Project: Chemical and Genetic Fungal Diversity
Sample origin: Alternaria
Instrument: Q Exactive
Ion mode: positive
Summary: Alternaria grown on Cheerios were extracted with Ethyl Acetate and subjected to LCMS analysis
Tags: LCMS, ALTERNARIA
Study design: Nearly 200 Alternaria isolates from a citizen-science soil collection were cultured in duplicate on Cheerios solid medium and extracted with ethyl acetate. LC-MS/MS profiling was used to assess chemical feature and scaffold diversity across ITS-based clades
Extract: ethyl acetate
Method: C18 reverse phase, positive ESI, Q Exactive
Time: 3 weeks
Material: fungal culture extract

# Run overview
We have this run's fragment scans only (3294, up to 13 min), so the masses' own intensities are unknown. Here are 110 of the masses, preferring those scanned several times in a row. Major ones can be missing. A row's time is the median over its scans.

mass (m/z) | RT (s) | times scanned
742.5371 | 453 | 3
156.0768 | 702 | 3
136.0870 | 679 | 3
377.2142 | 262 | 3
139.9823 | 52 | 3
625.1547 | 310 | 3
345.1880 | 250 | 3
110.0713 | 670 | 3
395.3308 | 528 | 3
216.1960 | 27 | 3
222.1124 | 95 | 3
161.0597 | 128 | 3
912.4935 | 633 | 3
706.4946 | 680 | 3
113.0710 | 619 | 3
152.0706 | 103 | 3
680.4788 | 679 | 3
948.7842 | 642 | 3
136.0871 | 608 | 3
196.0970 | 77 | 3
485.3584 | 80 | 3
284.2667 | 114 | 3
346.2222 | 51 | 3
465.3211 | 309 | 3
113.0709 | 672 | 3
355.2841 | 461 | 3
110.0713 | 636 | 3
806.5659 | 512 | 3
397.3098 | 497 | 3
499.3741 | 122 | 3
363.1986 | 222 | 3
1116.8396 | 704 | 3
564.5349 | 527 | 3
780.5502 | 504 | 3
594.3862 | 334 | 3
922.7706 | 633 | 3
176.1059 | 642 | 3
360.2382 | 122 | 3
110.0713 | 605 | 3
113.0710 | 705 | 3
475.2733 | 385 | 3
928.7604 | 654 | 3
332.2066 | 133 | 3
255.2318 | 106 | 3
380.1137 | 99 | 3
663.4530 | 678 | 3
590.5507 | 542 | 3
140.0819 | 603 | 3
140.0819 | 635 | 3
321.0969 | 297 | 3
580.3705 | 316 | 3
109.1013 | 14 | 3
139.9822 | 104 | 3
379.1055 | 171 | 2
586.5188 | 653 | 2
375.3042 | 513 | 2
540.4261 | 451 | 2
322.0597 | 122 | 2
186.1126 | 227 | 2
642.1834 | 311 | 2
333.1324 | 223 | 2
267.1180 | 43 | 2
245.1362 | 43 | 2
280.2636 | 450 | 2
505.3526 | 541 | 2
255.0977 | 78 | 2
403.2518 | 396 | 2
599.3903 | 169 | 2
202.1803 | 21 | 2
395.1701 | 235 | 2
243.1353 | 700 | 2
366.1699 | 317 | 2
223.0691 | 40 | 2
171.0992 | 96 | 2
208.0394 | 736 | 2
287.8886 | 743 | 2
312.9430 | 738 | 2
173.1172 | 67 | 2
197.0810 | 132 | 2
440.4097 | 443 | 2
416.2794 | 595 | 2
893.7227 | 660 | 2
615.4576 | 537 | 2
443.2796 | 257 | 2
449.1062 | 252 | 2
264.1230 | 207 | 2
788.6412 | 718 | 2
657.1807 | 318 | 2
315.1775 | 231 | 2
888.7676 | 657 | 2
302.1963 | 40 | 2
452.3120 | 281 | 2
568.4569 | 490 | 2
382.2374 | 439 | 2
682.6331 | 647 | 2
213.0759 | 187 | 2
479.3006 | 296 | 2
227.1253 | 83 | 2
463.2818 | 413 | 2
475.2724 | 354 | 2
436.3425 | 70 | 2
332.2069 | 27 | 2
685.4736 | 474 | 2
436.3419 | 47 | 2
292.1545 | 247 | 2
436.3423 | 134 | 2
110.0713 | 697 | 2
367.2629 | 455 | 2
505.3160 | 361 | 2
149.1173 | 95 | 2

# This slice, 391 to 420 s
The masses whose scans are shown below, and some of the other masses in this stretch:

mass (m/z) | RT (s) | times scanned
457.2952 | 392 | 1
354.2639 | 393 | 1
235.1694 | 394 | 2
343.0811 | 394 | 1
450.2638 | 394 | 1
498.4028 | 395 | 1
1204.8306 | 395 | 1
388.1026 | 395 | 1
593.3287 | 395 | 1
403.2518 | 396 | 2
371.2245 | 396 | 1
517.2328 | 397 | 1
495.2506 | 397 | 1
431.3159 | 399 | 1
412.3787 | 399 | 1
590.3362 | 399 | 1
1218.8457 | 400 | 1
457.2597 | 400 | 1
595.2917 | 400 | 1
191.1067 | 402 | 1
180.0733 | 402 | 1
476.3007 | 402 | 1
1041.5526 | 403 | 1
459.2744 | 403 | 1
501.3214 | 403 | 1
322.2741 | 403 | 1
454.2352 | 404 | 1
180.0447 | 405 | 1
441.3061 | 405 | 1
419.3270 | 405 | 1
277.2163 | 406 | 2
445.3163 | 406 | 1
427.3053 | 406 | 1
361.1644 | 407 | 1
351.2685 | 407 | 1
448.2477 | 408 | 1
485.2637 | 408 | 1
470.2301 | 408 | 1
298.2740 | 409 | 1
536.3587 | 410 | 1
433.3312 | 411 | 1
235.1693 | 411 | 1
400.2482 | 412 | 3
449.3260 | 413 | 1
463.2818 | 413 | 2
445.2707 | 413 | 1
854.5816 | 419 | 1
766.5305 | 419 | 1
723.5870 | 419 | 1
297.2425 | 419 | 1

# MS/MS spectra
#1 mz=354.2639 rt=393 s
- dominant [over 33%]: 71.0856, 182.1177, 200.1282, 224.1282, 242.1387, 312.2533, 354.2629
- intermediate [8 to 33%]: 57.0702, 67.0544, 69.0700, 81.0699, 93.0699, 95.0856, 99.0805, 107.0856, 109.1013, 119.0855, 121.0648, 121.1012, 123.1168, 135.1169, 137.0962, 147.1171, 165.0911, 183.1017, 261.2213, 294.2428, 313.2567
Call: Composition C20H36NO4+; not identified further. Confidence 1.00.
Peaks: 57.0702 C4H9+ | 67.0544 C5H7+ | 69.0700 C5H9+ | 71.0856 C5H11+ | 81.0699 C6H9+ | 93.0699 C7H9+ | 95.0856 C7H11+ | 99.0805 C6H11O+ | 107.0856 C8H11+ | 109.1013 C8H13+ | 119.0855 C9H11+ | 121.0648 C8H9O+ | 121.1012 C9H13+ | 123.1168 C9H15+ | 135.1169 C10H15+ | 137.0962 C9H13O+ | 147.1171 C11H15+ | 165.0911 C10H13O2+ | 182.1177 C10H16NO2+ | 183.1017 C10H15O3+ | 200.1282 C10H18NO3+ | 224.1282 C12H18NO3+ | 242.1387 C12H20NO4+ | 261.2213 C18H29O+ | 294.2428 C18H32NO2+ | 312.2533 C18H34NO3+ | 354.2629 C20H36NO4+ (precursor)

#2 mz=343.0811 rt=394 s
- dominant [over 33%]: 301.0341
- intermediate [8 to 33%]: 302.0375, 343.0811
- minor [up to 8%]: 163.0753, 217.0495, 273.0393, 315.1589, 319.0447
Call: Tentative composition C18H15O7+. Confidence 0.74.
Peaks: 273.0393 C14H9O6+ | 301.0341 C15H9O7+ | 343.0811 C18H15O7+ (precursor)
Structure candidates for C18H14O7 [M+H]+, most likely first: CC1(C)C=Cc2c(c(O)c3oc4c(O)ccc(O)c4c(=O)c3c2O)O1 (0.27) | other (0.73)

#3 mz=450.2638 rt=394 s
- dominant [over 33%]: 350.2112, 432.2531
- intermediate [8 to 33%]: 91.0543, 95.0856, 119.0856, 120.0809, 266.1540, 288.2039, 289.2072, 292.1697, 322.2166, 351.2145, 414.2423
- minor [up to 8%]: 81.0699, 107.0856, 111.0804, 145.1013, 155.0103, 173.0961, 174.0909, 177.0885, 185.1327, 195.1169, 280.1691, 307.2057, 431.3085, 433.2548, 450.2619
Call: Composition C28H36NO4+; not identified further. Confidence 1.00.
Peaks: 81.0699 C6H9+ | 91.0543 C7H7+ | 95.0856 C7H11+ | 107.0856 C8H11+ | 111.0804 C7H11O+ | 119.0856 C9H11+ | 120.0809 C8H10N+ | 145.1013 C11H13+ | 173.0961 C12H13O+ | 174.0909 C11H12NO+ | 185.1327 C14H17+ | 195.1169 C15H15+ | 266.1540 C18H20NO+ | 280.1691 C19H22NO+ | 292.1697 C20H22NO+ | 307.2057 C22H27O+ | 322.2166 C22H28NO+ | 350.2112 C23H28NO2+ | 414.2423 C28H32NO2+ | 432.2531 C28H34NO3+ | 450.2619 C28H36NO4+ (precursor)

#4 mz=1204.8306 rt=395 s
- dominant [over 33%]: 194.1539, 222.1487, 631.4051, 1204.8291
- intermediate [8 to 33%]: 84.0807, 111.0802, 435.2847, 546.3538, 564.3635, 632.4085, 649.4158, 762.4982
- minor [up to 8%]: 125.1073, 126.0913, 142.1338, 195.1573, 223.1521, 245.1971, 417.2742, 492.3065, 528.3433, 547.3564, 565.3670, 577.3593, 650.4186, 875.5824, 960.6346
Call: [M+H]+ of C61H109N11O13. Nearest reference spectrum Leucinostatin B, CCC(=O)CC(O)CC(C)CC(NC(=O)C1CC(C)CN1C(=O)C=CC(C)CC)C(=O)NC(C(=O)NC(C)(C)C(=O)NC(CC(C)C)C(=O)NC(CC(C)C)C(=O)NC(C)(C)C(=O)NC(C)(C)C(=O)NCCC(=O)NC(C)CNC)C(O)C(C)C; the fit is partial, so an isomer is as likely. (Carboxylic acids and derivatives).
Peaks: 84.0807 C5H10N+ | 111.0802 C7H11O+ | 125.1073 C7H13N2+ | 126.0913 C7H12NO+ | 142.1338 C7H16N3+ | 194.1539 C12H20NO+ | 222.1487 C13H20NO2+ | 245.1971 C11H25N4O2+ | 417.2742 C24H37N2O4+ | 435.2847 C24H39N2O5+ | 492.3065 C26H42N3O6+ | 1204.8291 C61H110N11O13+ (precursor)

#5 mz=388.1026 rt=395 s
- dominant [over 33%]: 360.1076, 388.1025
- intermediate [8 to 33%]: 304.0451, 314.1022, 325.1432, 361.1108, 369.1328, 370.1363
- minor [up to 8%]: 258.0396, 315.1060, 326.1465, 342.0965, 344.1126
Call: Tentative composition C19H18NO8+. Confidence 0.68.
Peaks: 304.0451 C14H10NO7+ | 314.1022 C17H16NO5+ | 342.0965 C18H16NO6+ | 344.1126 C18H18NO6+ | 360.1076 C18H18NO7+ | 388.1025 C19H18NO8+ (precursor)
Structure candidates for C19H17NO8 [M+H]+, most likely first: CCCCc1c(O)c2c(c(O)c1OC)C(=O)c1[nH]c(C(=O)O)cc(=O)c1C2=O (0.18) | Phomazarin, CCCCc1c(OC)cc(O)c2c1C(=O)c1[nH]c(C(=O)O)c(O)c(=O)c1C2=O (0.15) | CCCCc1cc2c(c(O)c1OC)C(=O)c1nc(C(=O)O)c(O)c(O)c1C2=O (0.04) | other (0.63)

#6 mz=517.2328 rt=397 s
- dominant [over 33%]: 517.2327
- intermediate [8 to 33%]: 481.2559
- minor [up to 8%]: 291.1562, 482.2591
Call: Likely formula C27H39ClO6 ([M+Na]+, ion C27H39ClNaO6+). Confidence 0.97.
Peaks: 481.2559 C27H38NaO6+ | 517.2327 C27H39ClNaO6+ (precursor)

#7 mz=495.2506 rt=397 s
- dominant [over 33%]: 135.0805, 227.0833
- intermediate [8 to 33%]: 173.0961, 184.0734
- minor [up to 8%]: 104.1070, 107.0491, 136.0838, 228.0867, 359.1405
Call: Appears at about the same time as scan 6, and the two masses fit one molecule, C27H39ClO6, as [M+Na]+ there and [M+H]+ here. The ion is then C27H40ClO6+.
Peaks: 135.0805 C9H11O+ | 173.0961 C12H13O+ | 227.0833 C12H16ClO2+
Structure candidates for C27H39ClO6 [M+H]+, most likely first: CCCCOCCOCC(O)COc1ccc(C(C)(C)c2ccc(OCC(O)CCl)cc2)cc1 (in silico) (0.22) | other (0.78)

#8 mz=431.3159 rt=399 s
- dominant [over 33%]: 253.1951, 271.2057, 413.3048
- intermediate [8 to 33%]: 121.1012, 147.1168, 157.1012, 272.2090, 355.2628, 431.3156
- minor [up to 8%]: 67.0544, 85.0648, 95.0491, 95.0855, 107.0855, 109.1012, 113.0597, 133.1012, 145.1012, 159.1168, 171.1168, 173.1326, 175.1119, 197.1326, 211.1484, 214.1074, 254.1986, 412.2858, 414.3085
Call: Composition C27H43O4+; not identified further. Confidence 1.00. Likely class: Steroids and steroid derivatives.
Peaks: 85.0648 C5H9O+ | 107.0855 C8H11+ | 109.1012 C8H13+ | 113.0597 C6H9O2+ | 121.1012 C9H13+ | 133.1012 C10H13+ | 147.1168 C11H15+ | 157.1012 C12H13+ | 159.1168 C12H15+ | 175.1119 C12H15O+ | 253.1951 C19H25+ | 271.2057 C19H27O+ | 355.2628 C24H35O2+ | 413.3048 C27H41O3+ | 431.3156 C27H43O4+ (precursor)

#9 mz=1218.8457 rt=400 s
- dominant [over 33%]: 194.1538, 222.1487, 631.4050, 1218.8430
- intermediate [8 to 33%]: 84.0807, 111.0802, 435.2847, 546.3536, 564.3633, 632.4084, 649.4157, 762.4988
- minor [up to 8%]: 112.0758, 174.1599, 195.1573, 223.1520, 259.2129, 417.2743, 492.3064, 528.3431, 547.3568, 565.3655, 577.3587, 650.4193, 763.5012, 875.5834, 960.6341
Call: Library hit: Leucinostatin A; C62H111N11O13; [M+H]+; CCC(=O)CC(O)CC(C)CC(NC(=O)C1CC(C)CN1C(=O)C=CC(C)CC)C(=O)NC(C(=O)NC(C)(C)C(=O)NC(CC(C)C)C(=O)NC(CC(C)C)C(=O)NC(C)(C)C(=O)NC(C)(C)C(=O)NCCC(=O)NC(C)CN(C)C)C(O)C(C)C. Regioisomers cannot be ruled out by MS2.
Peaks: 111.0802 C7H11O+ | 112.0758 C6H10NO+ | 174.1599 C8H20N3O+ | 194.1538 C12H20NO+ | 222.1487 C13H20NO2+ | 417.2743 C24H37N2O4+ | 435.2847 C24H39N2O5+ | 492.3064 C26H42N3O6+ | 1218.8430 C62H112N11O13+ (precursor)

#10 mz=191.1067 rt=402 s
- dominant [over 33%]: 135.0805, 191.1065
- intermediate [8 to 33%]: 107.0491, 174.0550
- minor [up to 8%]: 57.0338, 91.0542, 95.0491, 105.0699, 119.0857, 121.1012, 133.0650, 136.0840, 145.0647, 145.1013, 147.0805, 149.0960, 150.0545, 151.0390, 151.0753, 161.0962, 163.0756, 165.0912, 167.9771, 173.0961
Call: Composition C12H15O2+; not identified further. Confidence 1.00.
Peaks: 57.0338 C3H5O+ | 107.0491 C7H7O+ | 135.0805 C9H11O+ | 147.0805 C10H11O+ | 191.1065 C12H15O2+ (precursor)

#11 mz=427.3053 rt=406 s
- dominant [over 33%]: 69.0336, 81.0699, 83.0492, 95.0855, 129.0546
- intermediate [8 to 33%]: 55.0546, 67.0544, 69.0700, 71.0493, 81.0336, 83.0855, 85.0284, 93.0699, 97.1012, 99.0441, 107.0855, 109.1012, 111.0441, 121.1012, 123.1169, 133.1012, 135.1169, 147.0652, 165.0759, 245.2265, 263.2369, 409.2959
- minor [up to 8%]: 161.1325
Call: Composition C24H43O6+; not identified further. Confidence 0.96. Likely class: Fatty Acyls.
Peaks: 55.0546 C4H7+ | 67.0544 C5H7+ | 69.0336 C4H5O+ | 69.0700 C5H9+ | 71.0493 C4H7O+ | 81.0336 C5H5O+ | 81.0699 C6H9+ | 83.0492 C5H7O+ | 83.0855 C6H11+ | 85.0284 C4H5O2+ | 93.0699 C7H9+ | 95.0855 C7H11+ | 97.1012 C7H13+ | 99.0441 C5H7O2+ | 107.0855 C8H11+ | 109.1012 C8H13+ | 111.0441 C6H7O2+ | 121.1012 C9H13+ | 123.1169 C9H15+ | 129.0546 C6H9O3+ | 133.1012 C10H13+ | 135.1169 C10H15+ | 147.0652 C6H11O4+ | 161.1325 C12H17+ | 165.0759 C6H13O5+ | 245.2265 C18H29+ | 263.2369 C18H31O+ | 409.2959 C24H41O5+
Structure candidates, most likely first: CCCCCC=CCC=CCCCCCCCC(=O)OC(CO)C1OCC(O)C1O as [M+H]+ (0.09) | CCCCCCC(O)CC=CCCCCCCCC(=O)OC(CO)C1OCC(O)C1O as [M+H-H2O]+ (0.04) | other (0.87)

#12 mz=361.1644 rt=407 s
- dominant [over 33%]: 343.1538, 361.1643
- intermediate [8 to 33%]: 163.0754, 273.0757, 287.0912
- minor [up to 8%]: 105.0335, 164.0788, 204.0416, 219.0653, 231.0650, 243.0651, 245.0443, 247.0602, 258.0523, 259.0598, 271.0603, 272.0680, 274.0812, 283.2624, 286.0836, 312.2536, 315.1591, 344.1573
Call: Composition C20H25O6+; not identified further. Confidence 1.00.
Peaks: 105.0335 C7H5O+ | 163.0754 C10H11O2+ | 219.0653 C12H11O4+ | 243.0651 C14H11O4+ | 245.0443 C13H9O5+ | 247.0602 C13H11O5+ | 259.0598 C14H11O5+ | 273.0757 C15H13O5+ | 287.0912 C16H15O5+ | 343.1538 C20H23O5+ | 361.1643 C20H25O6+ (precursor)

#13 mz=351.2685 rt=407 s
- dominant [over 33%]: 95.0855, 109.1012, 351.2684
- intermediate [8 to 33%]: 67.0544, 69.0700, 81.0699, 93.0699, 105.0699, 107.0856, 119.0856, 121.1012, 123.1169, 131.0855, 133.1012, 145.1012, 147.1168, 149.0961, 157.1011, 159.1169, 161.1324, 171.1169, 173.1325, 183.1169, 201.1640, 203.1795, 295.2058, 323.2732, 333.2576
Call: Composition C25H35O+; not identified further. Confidence 1.00. Likely class: Prenol lipids.
Peaks: 67.0544 C5H7+ | 69.0700 C5H9+ | 81.0699 C6H9+ | 93.0699 C7H9+ | 95.0855 C7H11+ | 105.0699 C8H9+ | 107.0856 C8H11+ | 109.1012 C8H13+ | 119.0856 C9H11+ | 121.1012 C9H13+ | 123.1169 C9H15+ | 131.0855 C10H11+ | 133.1012 C10H13+ | 145.1012 C11H13+ | 147.1168 C11H15+ | 149.0961 C10H13O+ | 157.1011 C12H13+ | 159.1169 C12H15+ | 161.1324 C12H17+ | 171.1169 C13H15+ | 173.1325 C13H17+ | 183.1169 C14H15+ | 201.1640 C15H21+ | 203.1795 C15H23+ | 295.2058 C21H27O+ | 323.2732 C24H35+ | 333.2576 C25H33+ | 351.2684 C25H35O+ (precursor)

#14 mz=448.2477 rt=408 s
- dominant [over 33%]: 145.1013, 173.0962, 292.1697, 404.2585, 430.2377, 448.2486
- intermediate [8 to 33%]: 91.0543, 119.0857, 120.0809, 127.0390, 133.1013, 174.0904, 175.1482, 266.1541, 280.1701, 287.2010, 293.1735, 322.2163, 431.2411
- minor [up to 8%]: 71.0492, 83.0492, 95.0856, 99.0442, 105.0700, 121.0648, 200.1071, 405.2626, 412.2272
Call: Composition C28H34NO4+; not identified further. Confidence 1.00.
Peaks: 71.0492 C4H7O+ | 83.0492 C5H7O+ | 91.0543 C7H7+ | 95.0856 C7H11+ | 99.0442 C5H7O2+ | 105.0700 C8H9+ | 119.0857 C9H11+ | 120.0809 C8H10N+ | 121.0648 C8H9O+ | 127.0390 C6H7O3+ | 133.1013 C10H13+ | 145.1013 C11H13+ | 173.0962 C12H13O+ | 174.0904 C11H12NO+ | 175.1482 C13H19+ | 200.1071 C13H14NO+ | 266.1541 C18H20NO+ | 280.1701 C19H22NO+ | 287.2010 C19H27O2+ | 292.1697 C20H22NO+ | 322.2163 C22H28NO+ | 404.2585 C27H34NO2+ | 412.2272 C28H30NO2+ | 430.2377 C28H32NO3+ | 448.2486 C28H34NO4+ (precursor)

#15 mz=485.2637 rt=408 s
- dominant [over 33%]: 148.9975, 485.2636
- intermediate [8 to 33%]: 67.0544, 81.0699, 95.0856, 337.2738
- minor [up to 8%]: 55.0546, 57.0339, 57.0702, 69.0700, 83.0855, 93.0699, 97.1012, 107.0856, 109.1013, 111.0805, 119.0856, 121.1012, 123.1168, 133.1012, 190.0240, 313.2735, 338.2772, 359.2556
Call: [M+Na]+ of C23H43O7P; a weak lead is CCCCCC=CCC=CCCCCCCCC(=O)OCC(O)COP(=O)(O)OCC or something close to it. Confidence 0.52. Likely class: Glycerophospholipids.
Peaks: 55.0546 C4H7+ | 67.0544 C5H7+ | 69.0700 C5H9+ | 81.0699 C6H9+ | 83.0855 C6H11+ | 95.0856 C7H11+ | 109.1013 C8H13+ | 111.0805 C7H11O+ | 148.9975 C2H7NaO4P+ | 337.2738 C21H37O3+ | 359.2556 C21H36NaO3+ | 485.2636 C23H43NaO7P+ (precursor)
Structure candidates for C23H43O7P [M+Na]+, most likely first: CCCCCC=CCC=CCCCCCCCC(=O)OCC(O)COP(=O)(O)OCC (0.38) | CCCCCC=CCC=CCCCCCCCC(=O)OCC(O)COP(=O)(OC)OC (in silico) (0.08) | other (0.54)

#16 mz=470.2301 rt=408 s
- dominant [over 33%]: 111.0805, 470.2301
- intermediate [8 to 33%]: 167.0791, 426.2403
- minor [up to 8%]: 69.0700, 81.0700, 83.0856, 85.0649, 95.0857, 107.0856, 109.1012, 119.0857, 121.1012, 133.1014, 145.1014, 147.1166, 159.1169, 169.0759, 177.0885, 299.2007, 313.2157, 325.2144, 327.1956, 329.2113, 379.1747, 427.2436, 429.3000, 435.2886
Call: Composition C28H33NNaO4+; not identified further. Another ion of the same compound would help confirm this. Confidence 0.98.
Peaks: 69.0700 C5H9+ | 81.0700 C6H9+ | 83.0856 C6H11+ | 85.0649 C5H9O+ | 95.0857 C7H11+ | 107.0856 C8H11+ | 109.1012 C8H13+ | 111.0805 C7H11O+ | 119.0857 C9H11+ | 121.1012 C9H13+ | 133.1014 C10H13+ | 145.1014 C11H13+ | 147.1166 C11H15+ | 159.1169 C12H15+ | 177.0885 C9H14NaO2+ | 299.2007 C20H27O2+ | 313.2157 C21H29O2+ | 327.1956 C21H27O3+ | 329.2113 C21H29O3+ | 426.2403 C27H33NNaO2+ | 470.2301 C28H33NNaO4+ (precursor)

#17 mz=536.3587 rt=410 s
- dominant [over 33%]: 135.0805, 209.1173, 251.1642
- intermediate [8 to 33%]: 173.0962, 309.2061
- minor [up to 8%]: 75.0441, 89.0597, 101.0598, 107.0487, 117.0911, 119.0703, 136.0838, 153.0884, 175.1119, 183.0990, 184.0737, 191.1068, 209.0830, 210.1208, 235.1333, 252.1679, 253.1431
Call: Likely formula C30H46O7 ([M+NH4]+, ion C30H50NO7+). Confidence 0.97. Likely class: Benzene and substituted derivatives.
Peaks: 75.0441 C3H7O2+ | 117.0911 C6H13O2+ | 135.0805 C9H11O+ | 173.0962 C12H13O+ | 191.1068 C12H15O2+ | 209.1173 C12H17O3+ | 251.1642 C15H23O3+ | 253.1431 C14H21O4+ | 309.2061 C18H29O4+

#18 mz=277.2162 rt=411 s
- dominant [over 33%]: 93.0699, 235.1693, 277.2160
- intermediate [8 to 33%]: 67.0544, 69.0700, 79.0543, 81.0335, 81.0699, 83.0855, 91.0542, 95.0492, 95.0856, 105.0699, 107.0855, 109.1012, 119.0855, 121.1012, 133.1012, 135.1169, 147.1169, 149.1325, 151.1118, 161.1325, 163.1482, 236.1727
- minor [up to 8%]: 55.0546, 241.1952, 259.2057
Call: Composition C18H29O2+; not identified further. Confidence 1.00.
Peaks: 55.0546 C4H7+ | 67.0544 C5H7+ | 69.0700 C5H9+ | 79.0543 C6H7+ | 81.0335 C5H5O+ | 81.0699 C6H9+ | 83.0855 C6H11+ | 91.0542 C7H7+ | 93.0699 C7H9+ | 95.0492 C6H7O+ | 95.0856 C7H11+ | 105.0699 C8H9+ | 107.0855 C8H11+ | 109.1012 C8H13+ | 119.0855 C9H11+ | 121.1012 C9H13+ | 133.1012 C10H13+ | 135.1169 C10H15+ | 147.1169 C11H15+ | 149.1325 C11H17+ | 151.1118 C10H15O+ | 161.1325 C12H17+ | 163.1482 C12H19+ | 235.1693 C15H23O2+ | 241.1952 C18H25+ | 259.2057 C18H27O+ | 277.2160 C18H29O2+ (precursor)

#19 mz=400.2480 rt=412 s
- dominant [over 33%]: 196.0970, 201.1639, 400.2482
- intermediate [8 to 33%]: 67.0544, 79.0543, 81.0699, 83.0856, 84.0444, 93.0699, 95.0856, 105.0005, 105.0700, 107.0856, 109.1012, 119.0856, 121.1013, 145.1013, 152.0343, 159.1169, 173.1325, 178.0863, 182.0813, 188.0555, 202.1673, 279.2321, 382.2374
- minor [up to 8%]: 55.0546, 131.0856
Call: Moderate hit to Altersetin, CC=CC=CC1C=CC2CC(C)CCC2C1(C)C(O)=C1C(=O)C(C(C)O)N=C1O; C24H33NO4 as [M+H]+. The formula is firmer than the structure. Alternative with the same formula: CC=CC=CC1C=CC2CC(C)CCC2C1(C)C(=O)c1c(O)[nH]c(C(C)O)c1O.
Peaks: 79.0543 C6H7+ | 81.0699 C6H9+ | 84.0444 C4H6NO+ | 93.0699 C7H9+ | 95.0856 C7H11+ | 105.0700 C8H9+ | 107.0856 C8H11+ | 109.1012 C8H13+ | 119.0856 C9H11+ | 121.1013 C9H13+ | 131.0856 C10H11+ | 145.1013 C11H13+ | 152.0343 C7H6NO3+ | 159.1169 C12H15+ | 173.1325 C13H17+ | 178.0863 C10H12NO2+ | 182.0813 C9H12NO3+ | 196.0970 C10H14NO3+ | 201.1639 C15H21+ | 382.2374 C24H32NO3+ | 400.2482 C24H34NO4+ (precursor)

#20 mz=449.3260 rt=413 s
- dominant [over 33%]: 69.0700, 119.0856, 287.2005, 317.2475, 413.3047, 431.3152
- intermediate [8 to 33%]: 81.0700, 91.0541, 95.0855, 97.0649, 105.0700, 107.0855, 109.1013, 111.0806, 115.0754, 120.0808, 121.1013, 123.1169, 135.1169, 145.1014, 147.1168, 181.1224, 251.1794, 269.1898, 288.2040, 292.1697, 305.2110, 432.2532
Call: Formula only (level 4): ion C27H45O5+; adduct uncertain.
Peaks: 69.0700 C5H9+ | 81.0700 C6H9+ | 91.0541 C7H7+ | 95.0855 C7H11+ | 97.0649 C6H9O+ | 105.0700 C8H9+ | 107.0855 C8H11+ | 109.1013 C8H13+ | 111.0806 C7H11O+ | 115.0754 C6H11O2+ | 119.0856 C9H11+ | 121.1013 C9H13+ | 123.1169 C9H15+ | 135.1169 C10H15+ | 145.1014 C11H13+ | 147.1168 C11H15+ | 181.1224 C11H17O2+ | 287.2005 C19H27O2+ | 305.2110 C19H29O3+ | 317.2475 C21H33O2+ | 413.3047 C27H41O3+ | 431.3152 C27H43O4+

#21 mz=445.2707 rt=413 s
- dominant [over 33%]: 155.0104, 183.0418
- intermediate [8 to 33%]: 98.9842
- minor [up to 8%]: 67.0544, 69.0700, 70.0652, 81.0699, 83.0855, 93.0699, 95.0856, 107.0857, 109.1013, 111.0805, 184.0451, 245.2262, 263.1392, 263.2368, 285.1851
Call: Tentative composition C28H38NaO3+. Another ion of the same compound would help confirm this. Confidence 0.76.
Peaks: 81.0699 C6H9+ | 95.0856 C7H11+ | 111.0805 C7H11O+ | 183.0418 C10H8NaO2+ | 263.2368 C18H31O+

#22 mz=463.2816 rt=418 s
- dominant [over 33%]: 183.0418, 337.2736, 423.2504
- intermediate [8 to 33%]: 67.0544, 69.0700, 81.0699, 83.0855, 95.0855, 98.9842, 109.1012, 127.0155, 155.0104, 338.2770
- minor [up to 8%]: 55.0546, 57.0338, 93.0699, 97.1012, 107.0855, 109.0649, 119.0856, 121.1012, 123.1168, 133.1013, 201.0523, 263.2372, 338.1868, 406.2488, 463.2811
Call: Appears at about the same time as scan 15, and the two masses fit one molecule, C23H43O7P, as [M+Na]+ there and [M+H]+ here. The ion is then C23H44O7P+.
Peaks: 55.0546 C4H7+ | 57.0338 C3H5O+ | 67.0544 C5H7+ | 69.0700 C5H9+ | 81.0699 C6H9+ | 83.0855 C6H11+ | 93.0699 C7H9+ | 95.0855 C7H11+ | 97.1012 C7H13+ | 98.9842 H4O4P+ | 107.0855 C8H11+ | 109.0649 C7H9O+ | 109.1012 C8H13+ | 119.0856 C9H11+ | 121.1012 C9H13+ | 123.1168 C9H15+ | 127.0155 C2H8O4P+ | 133.1013 C10H13+ | 155.0104 C3H8O5P+ | 183.0418 C5H12O5P+ | 201.0523 C5H14O6P+ | 263.2372 C18H31O+ | 337.2736 C21H37O3+ | 423.2504 C20H40O7P+ | 463.2811 C23H44O7P+ (precursor)
Structure candidates for C23H43O7P [M+H]+, most likely first: CCCCCC=CCC=CCCCCCCCC(=O)OCC(O)COP(=O)(O)OCC (0.50) | CCCCCC=CCC=CCCCCCCCC(=O)OC(CO)COP(=O)(O)OCC (in silico) (0.03) | other (0.47)

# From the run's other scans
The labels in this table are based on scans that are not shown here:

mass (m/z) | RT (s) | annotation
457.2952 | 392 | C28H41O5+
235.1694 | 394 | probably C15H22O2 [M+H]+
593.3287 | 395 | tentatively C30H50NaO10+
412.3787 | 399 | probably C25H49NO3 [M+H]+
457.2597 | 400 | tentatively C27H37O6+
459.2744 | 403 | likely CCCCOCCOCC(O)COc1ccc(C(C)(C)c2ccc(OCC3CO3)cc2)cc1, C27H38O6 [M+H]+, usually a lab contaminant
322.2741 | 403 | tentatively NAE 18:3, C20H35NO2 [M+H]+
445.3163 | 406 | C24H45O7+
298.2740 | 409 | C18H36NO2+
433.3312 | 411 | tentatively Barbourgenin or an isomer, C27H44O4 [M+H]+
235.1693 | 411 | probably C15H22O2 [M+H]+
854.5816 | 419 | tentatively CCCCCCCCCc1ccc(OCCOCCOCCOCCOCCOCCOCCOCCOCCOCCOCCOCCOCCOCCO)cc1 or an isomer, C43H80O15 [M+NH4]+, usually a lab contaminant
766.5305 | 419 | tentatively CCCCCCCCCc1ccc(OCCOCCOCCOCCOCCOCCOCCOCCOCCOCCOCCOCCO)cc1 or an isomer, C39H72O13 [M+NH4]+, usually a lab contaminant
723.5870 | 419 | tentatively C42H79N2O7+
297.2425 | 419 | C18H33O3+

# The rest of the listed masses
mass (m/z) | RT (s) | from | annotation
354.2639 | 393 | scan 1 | C20H36NO4+
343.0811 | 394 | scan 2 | tentatively C18H15O7+
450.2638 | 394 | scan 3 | C28H36NO4+
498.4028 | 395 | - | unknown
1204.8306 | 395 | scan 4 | tentatively Leucinostatin B or an isomer, C61H109N11O13 [M+H]+
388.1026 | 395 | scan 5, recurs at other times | tentatively C19H18NO8+ (perhaps background, or a peak's tail)
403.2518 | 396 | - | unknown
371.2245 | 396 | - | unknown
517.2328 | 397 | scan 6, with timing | probably [M+Na]+ of the molecule that gives 495.2506 (C27H39ClO6)
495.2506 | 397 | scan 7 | probably C27H39ClO6 [M+H]+
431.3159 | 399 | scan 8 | C27H43O4+
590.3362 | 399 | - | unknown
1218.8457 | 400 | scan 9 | putatively Leucinostatin A or an isomer, C62H111N11O13 [M+H]+
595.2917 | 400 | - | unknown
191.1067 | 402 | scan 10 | C12H15O2+
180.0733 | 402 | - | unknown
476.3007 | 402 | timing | probably [M+NH4]+ of the molecule that gives 459.2744 (C27H38O6), usually a lab contaminant
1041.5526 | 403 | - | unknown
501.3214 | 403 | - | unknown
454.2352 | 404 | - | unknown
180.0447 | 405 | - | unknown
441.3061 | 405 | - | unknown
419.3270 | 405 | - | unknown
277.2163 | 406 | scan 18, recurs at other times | C18H29O2+ (perhaps background, or a peak's tail)
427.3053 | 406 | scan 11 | C24H43O6+
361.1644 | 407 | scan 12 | C20H25O6+
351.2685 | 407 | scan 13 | C25H35O+
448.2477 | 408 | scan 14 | C28H34NO4+
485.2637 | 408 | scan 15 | tentatively CCCCCC=CCC=CCCCCCCCC(=O)OCC(O)COP(=O)(O)OCC or an isomer, C23H43O7P [M+Na]+
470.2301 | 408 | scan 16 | probably C28H33NNaO4+
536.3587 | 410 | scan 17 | probably C30H46O7 [M+NH4]+
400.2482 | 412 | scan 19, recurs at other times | tentatively Altersetin or an isomer, C24H33NO4 [M+H]+ (perhaps background, or a peak's tail)
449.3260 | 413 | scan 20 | C27H45O5+
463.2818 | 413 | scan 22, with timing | probably [M+H]+ of the molecule that gives 485.2637 (tentatively CCCCCC=CCC=CCCCCCCCC(=O)OCC(O)COP(=O)(O)OCC or an isomer)
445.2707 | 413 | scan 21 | tentatively C28H38NaO3+

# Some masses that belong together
- At 397 s, 2 masses probably come from one molecule, C27H39ClO6: 495.2506 [M+H]+ and 517.2328 [M+Na]+.
- At 403 s, 2 masses probably come from one molecule, likely CCCCOCCOCC(O)COc1ccc(C(C)(C)c2ccc(OCC3CO3)cc2)cc1 (C27H38O6), usually a lab contaminant: 459.2744 [M+H]+ and 476.3007 [M+NH4]+.
- At 408 s, 2 masses probably come from one molecule, tentatively CCCCCC=CCC=CCCCCCCCC(=O)OCC(O)COP(=O)(O)OCC or an isomer (C23H43O7P): 485.2637 [M+Na]+ and 463.2818 [M+H]+.